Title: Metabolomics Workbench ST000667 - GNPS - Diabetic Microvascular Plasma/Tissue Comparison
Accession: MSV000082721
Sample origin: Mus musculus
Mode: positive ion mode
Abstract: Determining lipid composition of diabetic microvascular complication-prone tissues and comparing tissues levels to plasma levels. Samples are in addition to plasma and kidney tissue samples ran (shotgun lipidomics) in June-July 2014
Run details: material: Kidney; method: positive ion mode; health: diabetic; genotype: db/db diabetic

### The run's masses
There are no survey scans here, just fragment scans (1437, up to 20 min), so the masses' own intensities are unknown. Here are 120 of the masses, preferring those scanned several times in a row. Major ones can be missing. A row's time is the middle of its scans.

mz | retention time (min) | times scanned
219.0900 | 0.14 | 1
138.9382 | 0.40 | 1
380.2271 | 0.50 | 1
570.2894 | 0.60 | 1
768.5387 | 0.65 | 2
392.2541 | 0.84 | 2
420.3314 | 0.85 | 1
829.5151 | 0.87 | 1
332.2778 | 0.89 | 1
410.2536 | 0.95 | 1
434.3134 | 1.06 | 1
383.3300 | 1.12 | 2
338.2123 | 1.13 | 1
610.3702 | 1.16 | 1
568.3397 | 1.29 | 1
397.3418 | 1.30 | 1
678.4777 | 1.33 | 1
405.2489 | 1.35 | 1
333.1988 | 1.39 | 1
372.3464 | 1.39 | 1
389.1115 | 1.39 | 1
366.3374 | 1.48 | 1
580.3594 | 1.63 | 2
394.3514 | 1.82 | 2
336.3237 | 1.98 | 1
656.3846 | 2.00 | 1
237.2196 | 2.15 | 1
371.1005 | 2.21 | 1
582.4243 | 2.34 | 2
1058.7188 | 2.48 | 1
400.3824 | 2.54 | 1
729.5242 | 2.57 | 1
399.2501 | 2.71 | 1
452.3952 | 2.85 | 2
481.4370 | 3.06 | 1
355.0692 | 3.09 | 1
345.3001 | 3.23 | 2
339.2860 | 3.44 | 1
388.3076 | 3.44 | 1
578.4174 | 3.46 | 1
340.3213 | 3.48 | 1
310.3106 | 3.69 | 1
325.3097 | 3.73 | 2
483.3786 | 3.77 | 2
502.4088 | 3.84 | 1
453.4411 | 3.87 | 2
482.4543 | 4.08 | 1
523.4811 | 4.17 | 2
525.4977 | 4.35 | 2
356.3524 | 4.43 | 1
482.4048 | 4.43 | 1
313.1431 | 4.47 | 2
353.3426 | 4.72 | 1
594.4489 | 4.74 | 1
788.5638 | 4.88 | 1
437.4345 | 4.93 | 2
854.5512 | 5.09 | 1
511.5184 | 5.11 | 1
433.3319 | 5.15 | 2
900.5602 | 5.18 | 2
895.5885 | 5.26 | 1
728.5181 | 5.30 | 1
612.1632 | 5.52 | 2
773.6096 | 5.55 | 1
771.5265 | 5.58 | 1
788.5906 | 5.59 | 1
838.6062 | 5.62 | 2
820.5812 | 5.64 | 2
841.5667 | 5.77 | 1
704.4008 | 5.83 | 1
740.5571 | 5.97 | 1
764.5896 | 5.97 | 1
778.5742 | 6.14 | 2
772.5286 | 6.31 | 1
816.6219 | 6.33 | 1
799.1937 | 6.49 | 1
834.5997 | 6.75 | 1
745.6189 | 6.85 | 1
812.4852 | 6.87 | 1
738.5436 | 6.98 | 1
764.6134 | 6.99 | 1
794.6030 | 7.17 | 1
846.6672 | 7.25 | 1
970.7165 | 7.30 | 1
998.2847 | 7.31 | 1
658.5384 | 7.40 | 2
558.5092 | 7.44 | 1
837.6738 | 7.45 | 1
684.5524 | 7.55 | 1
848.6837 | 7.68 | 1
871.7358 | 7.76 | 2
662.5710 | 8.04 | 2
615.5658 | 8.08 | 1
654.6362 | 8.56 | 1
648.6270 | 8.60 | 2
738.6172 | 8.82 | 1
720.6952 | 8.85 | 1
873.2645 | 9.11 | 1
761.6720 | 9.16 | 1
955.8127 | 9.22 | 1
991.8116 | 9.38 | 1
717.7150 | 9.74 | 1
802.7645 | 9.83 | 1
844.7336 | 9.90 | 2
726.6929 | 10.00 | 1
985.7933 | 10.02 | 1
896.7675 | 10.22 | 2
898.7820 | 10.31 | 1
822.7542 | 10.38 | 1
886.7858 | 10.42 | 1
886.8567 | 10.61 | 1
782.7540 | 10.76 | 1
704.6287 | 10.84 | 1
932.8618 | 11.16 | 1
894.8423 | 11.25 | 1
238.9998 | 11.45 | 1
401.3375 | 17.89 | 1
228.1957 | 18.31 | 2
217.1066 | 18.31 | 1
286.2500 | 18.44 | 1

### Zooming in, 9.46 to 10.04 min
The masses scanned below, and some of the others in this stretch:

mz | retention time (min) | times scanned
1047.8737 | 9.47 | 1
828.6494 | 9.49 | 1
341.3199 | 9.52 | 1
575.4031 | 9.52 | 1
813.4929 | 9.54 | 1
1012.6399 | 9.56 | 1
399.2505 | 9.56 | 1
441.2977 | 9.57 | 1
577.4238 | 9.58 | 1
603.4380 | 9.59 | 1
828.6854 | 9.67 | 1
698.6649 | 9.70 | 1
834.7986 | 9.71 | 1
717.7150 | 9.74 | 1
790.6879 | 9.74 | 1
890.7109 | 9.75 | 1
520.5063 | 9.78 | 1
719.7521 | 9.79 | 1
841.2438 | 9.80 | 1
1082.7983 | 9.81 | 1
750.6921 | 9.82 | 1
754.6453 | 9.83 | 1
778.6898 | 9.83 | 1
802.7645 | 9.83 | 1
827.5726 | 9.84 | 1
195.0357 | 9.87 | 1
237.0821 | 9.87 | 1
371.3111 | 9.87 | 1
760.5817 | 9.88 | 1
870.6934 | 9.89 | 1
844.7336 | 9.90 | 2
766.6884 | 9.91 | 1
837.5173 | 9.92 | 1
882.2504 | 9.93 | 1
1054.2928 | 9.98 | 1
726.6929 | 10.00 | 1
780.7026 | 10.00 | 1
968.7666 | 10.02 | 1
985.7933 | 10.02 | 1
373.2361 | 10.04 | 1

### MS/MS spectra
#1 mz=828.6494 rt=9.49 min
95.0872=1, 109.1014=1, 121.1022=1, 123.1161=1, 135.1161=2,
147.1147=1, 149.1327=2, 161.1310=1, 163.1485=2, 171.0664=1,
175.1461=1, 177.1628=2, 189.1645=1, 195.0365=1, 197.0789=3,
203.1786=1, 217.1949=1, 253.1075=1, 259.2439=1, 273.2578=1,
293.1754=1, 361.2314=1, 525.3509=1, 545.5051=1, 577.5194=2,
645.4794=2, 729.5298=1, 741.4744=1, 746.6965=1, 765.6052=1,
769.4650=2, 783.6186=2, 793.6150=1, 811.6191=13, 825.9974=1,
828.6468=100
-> Small ions: 163.1485 C12H19+, 149.1327 C11H17+, 121.1022 C9H13+, 109.1014 C8H13+. No formula scored well. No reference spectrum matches.

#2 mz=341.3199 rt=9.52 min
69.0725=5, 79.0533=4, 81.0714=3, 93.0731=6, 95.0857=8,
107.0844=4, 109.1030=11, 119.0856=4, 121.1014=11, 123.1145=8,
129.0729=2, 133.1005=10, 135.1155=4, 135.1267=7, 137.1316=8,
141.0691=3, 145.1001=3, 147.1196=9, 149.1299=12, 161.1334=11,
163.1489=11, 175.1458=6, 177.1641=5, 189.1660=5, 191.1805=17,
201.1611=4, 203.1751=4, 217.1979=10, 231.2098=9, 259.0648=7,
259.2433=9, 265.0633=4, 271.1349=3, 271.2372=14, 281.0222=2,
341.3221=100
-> Small ions: 163.1489 C12H19+, 161.1334 C12H17+, 121.1014 C9H13+, 119.0856 C9H11+, 95.0857 C7H11+. No formula scored well. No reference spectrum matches.

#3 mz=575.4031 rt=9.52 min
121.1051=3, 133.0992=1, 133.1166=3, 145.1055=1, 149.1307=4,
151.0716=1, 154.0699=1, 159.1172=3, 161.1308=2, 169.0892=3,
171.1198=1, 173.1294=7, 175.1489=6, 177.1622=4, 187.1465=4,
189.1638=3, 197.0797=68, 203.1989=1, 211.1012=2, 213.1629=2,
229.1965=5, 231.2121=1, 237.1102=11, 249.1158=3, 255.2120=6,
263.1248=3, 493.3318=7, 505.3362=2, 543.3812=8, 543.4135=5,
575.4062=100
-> Losses from the precursor: CH4O to 543.3812. Small ions: 159.1172 C12H15+. No formula scored well. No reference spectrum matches.

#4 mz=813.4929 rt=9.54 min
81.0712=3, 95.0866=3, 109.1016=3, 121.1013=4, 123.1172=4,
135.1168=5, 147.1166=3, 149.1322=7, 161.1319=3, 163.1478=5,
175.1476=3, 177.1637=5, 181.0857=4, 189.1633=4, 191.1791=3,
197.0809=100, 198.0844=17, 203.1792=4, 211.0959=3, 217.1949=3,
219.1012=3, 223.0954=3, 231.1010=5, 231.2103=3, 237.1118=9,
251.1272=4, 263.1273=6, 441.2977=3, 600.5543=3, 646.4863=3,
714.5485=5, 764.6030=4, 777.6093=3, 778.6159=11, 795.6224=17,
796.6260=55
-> Small ions: 149.1322 C11H17+, 135.1168 C10H15+. No formula scored well. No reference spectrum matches.

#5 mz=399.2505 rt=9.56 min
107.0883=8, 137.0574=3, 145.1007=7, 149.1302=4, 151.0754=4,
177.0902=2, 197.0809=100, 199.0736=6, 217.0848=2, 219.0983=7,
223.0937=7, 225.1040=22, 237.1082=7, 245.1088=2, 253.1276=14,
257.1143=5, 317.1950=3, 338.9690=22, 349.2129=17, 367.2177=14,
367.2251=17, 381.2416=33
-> Losses from the precursor: H2O to 381.2416, CH4O to 367.2251. Small ions: 145.1007 C11H13+. Ranked ion formulas (unconfirmed): C23H36NaO4+ 0.09. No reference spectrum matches.

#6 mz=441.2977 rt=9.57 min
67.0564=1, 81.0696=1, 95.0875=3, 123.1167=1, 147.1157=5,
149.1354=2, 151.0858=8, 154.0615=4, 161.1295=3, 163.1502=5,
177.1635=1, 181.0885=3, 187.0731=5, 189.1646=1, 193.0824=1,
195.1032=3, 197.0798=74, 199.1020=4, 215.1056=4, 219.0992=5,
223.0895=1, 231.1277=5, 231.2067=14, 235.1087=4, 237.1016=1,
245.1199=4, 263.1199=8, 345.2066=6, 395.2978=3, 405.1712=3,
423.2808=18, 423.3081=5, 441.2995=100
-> Best ion formula, uncertain: C28H41O4+. The call may need more than this one scan.
Annotated peaks:
- 441.2995 precursor
- 345.2066 C21H29O4+ loss of C7H12
- 215.1056 C14H15O2+
- 197.0798 C10H13O4+

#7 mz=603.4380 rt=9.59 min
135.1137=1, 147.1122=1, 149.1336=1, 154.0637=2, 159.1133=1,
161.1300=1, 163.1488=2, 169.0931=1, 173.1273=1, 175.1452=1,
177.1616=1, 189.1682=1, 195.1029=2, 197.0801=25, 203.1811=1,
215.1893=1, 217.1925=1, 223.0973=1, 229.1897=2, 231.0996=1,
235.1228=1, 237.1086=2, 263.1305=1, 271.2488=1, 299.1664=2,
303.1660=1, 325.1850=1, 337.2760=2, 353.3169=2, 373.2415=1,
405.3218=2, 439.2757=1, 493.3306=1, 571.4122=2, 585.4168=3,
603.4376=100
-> Small ions: 163.1488 C12H19+, 149.1336 C11H17+. No formula scored well. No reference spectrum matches.

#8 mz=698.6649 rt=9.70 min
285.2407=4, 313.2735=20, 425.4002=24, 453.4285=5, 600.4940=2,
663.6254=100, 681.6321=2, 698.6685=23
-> DG 16:0_24:0, C43H84O5, [M+NH4]+; diacylglycerol by its class-specific fragments.
Annotated peaks:
- 698.6685 precursor
- 663.6254 C43H83O4+ loss of H2O + NH3
- 453.4285 C29H57O3+
- 425.4002 C27H53O3+
- 313.2735 C19H37O3+
- 285.2407 C17H33O3+

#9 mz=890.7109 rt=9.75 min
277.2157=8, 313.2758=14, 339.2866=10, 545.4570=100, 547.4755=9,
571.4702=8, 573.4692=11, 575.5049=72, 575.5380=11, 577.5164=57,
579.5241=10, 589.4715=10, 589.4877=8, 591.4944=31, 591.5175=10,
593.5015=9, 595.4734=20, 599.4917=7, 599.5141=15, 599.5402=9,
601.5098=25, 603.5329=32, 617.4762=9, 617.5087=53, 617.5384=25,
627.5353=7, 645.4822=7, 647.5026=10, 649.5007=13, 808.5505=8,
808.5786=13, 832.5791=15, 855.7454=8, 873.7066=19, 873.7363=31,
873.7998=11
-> Best ion formula, uncertain: C57H94NO6+. What was isolated is the M+2 isotope of that ion.

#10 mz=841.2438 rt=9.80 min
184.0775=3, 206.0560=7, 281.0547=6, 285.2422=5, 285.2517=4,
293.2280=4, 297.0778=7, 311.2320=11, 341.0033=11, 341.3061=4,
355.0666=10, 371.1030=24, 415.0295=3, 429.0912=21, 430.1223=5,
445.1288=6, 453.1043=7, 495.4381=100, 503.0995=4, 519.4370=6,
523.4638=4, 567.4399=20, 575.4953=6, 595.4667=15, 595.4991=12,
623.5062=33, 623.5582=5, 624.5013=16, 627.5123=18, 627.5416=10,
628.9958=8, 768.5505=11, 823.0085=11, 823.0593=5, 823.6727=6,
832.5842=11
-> Reads as siloxane background ion. A better scan would help confirm this.

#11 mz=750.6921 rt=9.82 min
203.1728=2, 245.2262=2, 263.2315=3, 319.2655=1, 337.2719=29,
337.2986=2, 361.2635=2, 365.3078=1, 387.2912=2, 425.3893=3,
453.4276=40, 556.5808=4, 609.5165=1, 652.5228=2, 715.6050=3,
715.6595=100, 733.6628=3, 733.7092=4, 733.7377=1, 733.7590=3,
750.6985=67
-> Level 3: DG 18:2_26:0 | C47H88O5 | [M+NH4]+.
Annotated peaks:
- 750.6985 precursor
- 715.6595 C47H87O4+ loss of H2O + NH3
- 556.5808 C39H74N+
- 453.4276 C29H57O3+
- 337.2719 C21H37O3+

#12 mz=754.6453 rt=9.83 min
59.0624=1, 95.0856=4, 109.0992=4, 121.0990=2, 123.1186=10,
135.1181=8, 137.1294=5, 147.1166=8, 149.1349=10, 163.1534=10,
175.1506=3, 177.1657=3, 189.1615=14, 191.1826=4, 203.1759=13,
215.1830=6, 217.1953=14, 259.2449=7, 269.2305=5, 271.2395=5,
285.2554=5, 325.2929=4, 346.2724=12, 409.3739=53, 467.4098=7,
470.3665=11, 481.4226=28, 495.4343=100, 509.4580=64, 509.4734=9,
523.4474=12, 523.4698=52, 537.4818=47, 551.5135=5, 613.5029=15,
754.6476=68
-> Small ions: 147.1166 C11H15+, 135.1181 C10H15+. No formula scored well. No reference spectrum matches.

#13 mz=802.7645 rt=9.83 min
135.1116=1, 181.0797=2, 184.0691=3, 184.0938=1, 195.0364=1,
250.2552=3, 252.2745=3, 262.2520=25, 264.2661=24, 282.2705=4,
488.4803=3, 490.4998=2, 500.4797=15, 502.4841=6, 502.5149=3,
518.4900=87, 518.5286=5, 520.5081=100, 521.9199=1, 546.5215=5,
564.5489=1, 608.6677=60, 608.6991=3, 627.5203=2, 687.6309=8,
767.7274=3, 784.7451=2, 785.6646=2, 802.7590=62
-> Best ion formula, uncertain: C52H100NO4+. A better scan would help confirm this.
Annotated peaks:
- 802.7590 precursor
- 687.6309 C45H83O4+
- 608.6677 C41H86NO+
- 546.5215 C36H68NO2+
- 520.5081 C34H66NO2+
- 518.5286 C35H68NO+
- 518.4900 C34H64NO2+
- 502.4841 C30H64NO4+
- 262.2520 C18H32N+
Ranked candidates for C52H99NO4 [M+H]+:
- CCCCCCCCC=CCCCCCCCC(=O)OCC(NC(=O)CCCCCCCCCCCCCCC)C(O)C=CCCCCCCCCCCCCC: 33%
- CCCCCCCCC=CCCCCCCCC(=O)NC(COC(=O)CCCCCCCCCCCCCCC)C(O)C=CCCCCCCCCCCCCC: 10%
- not listed: 57%

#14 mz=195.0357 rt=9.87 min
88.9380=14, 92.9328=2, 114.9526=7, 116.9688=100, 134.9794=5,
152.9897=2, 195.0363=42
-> Reads as inorganic or metal-containing ion.

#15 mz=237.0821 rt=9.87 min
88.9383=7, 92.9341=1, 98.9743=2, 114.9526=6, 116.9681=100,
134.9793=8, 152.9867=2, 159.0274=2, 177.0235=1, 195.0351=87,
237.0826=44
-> Reads as inorganic or metal-containing ion.

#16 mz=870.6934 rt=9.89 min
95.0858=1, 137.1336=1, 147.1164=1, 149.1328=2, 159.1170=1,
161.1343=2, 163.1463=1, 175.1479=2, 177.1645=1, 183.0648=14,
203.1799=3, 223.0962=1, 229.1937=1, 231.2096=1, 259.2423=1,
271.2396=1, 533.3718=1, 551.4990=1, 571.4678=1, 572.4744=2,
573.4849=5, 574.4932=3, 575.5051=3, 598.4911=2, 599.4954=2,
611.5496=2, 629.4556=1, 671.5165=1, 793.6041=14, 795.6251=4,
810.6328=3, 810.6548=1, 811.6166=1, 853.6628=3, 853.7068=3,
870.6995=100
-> Small ions: 159.1170 C12H15+, 149.1328 C11H17+, 147.1164 C11H15+, 137.1336 C10H17+, 95.0858 C7H11+. No formula scored well. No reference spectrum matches.

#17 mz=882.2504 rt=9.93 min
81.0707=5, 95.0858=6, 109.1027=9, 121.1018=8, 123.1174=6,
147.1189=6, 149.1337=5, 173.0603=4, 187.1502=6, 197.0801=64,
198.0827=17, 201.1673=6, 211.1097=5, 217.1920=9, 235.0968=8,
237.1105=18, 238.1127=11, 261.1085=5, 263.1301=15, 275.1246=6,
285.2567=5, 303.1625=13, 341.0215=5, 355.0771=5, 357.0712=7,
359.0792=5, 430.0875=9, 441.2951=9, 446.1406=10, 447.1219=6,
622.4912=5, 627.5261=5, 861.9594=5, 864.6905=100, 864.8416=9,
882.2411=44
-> Small ions: 149.1337 C11H17+, 123.1174 C9H15+, 121.1018 C9H13+, 95.0858 C7H11+. No formula scored well. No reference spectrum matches.

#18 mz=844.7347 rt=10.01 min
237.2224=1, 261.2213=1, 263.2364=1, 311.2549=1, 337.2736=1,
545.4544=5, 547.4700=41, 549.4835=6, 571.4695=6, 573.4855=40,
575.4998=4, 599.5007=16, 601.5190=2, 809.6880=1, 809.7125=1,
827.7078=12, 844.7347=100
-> Level 3: TG 50:4 | C53H94O6 | [M+NH4]+. Sum composition; the individual chains are not resolved.
Annotated peaks:
- 844.7347 precursor
- 827.7078 C53H95O6+ loss of NH3
- 601.5190 C39H69O4+
- 599.5007 C39H67O4+
- 575.4998 C37H67O4+
- 573.4855 C37H65O4+
- 571.4695 C37H63O4+
- 547.4700 C35H63O4+
- 545.4544 C35H61O4+

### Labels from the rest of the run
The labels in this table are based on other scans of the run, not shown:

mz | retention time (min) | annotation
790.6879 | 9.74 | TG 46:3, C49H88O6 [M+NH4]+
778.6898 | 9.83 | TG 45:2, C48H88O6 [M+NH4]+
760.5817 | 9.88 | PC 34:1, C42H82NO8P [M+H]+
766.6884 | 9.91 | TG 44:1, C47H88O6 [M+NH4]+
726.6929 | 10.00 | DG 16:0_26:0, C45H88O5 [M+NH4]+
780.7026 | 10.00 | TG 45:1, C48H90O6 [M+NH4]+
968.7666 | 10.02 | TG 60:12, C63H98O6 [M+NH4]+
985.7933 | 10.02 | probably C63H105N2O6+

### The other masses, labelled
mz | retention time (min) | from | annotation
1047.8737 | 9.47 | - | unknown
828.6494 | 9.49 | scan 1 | unknown
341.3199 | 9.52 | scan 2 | unknown
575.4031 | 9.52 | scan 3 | unknown
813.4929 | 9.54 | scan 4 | unknown
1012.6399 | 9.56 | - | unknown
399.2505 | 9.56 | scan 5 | unknown
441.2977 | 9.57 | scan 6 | tentatively C28H41O4+
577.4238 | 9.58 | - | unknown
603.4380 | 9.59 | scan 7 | unknown
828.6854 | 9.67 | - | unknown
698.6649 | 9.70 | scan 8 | DG 16:0_24:0, C43H84O5 [M+NH4]+
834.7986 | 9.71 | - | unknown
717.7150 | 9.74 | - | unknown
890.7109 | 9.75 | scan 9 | perhaps an isotope peak of C57H94NO6+
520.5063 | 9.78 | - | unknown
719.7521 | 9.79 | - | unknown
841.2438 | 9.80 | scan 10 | probably a siloxane background ion
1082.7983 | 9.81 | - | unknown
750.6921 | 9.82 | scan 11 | DG 18:2_26:0, C47H88O5 [M+NH4]+
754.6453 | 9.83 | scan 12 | unknown
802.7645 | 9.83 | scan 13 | tentatively C52H100NO4+
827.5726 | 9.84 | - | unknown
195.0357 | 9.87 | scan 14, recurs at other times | probably an inorganic or metal-containing ion (perhaps background, or a peak's tail)
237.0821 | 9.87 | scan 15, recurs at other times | probably an inorganic or metal-containing ion (perhaps background, or a peak's tail)
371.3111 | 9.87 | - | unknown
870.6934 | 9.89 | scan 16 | unknown
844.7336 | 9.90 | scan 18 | TG 50:4, C53H94O6 [M+NH4]+
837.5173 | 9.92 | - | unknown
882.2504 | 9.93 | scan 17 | unknown
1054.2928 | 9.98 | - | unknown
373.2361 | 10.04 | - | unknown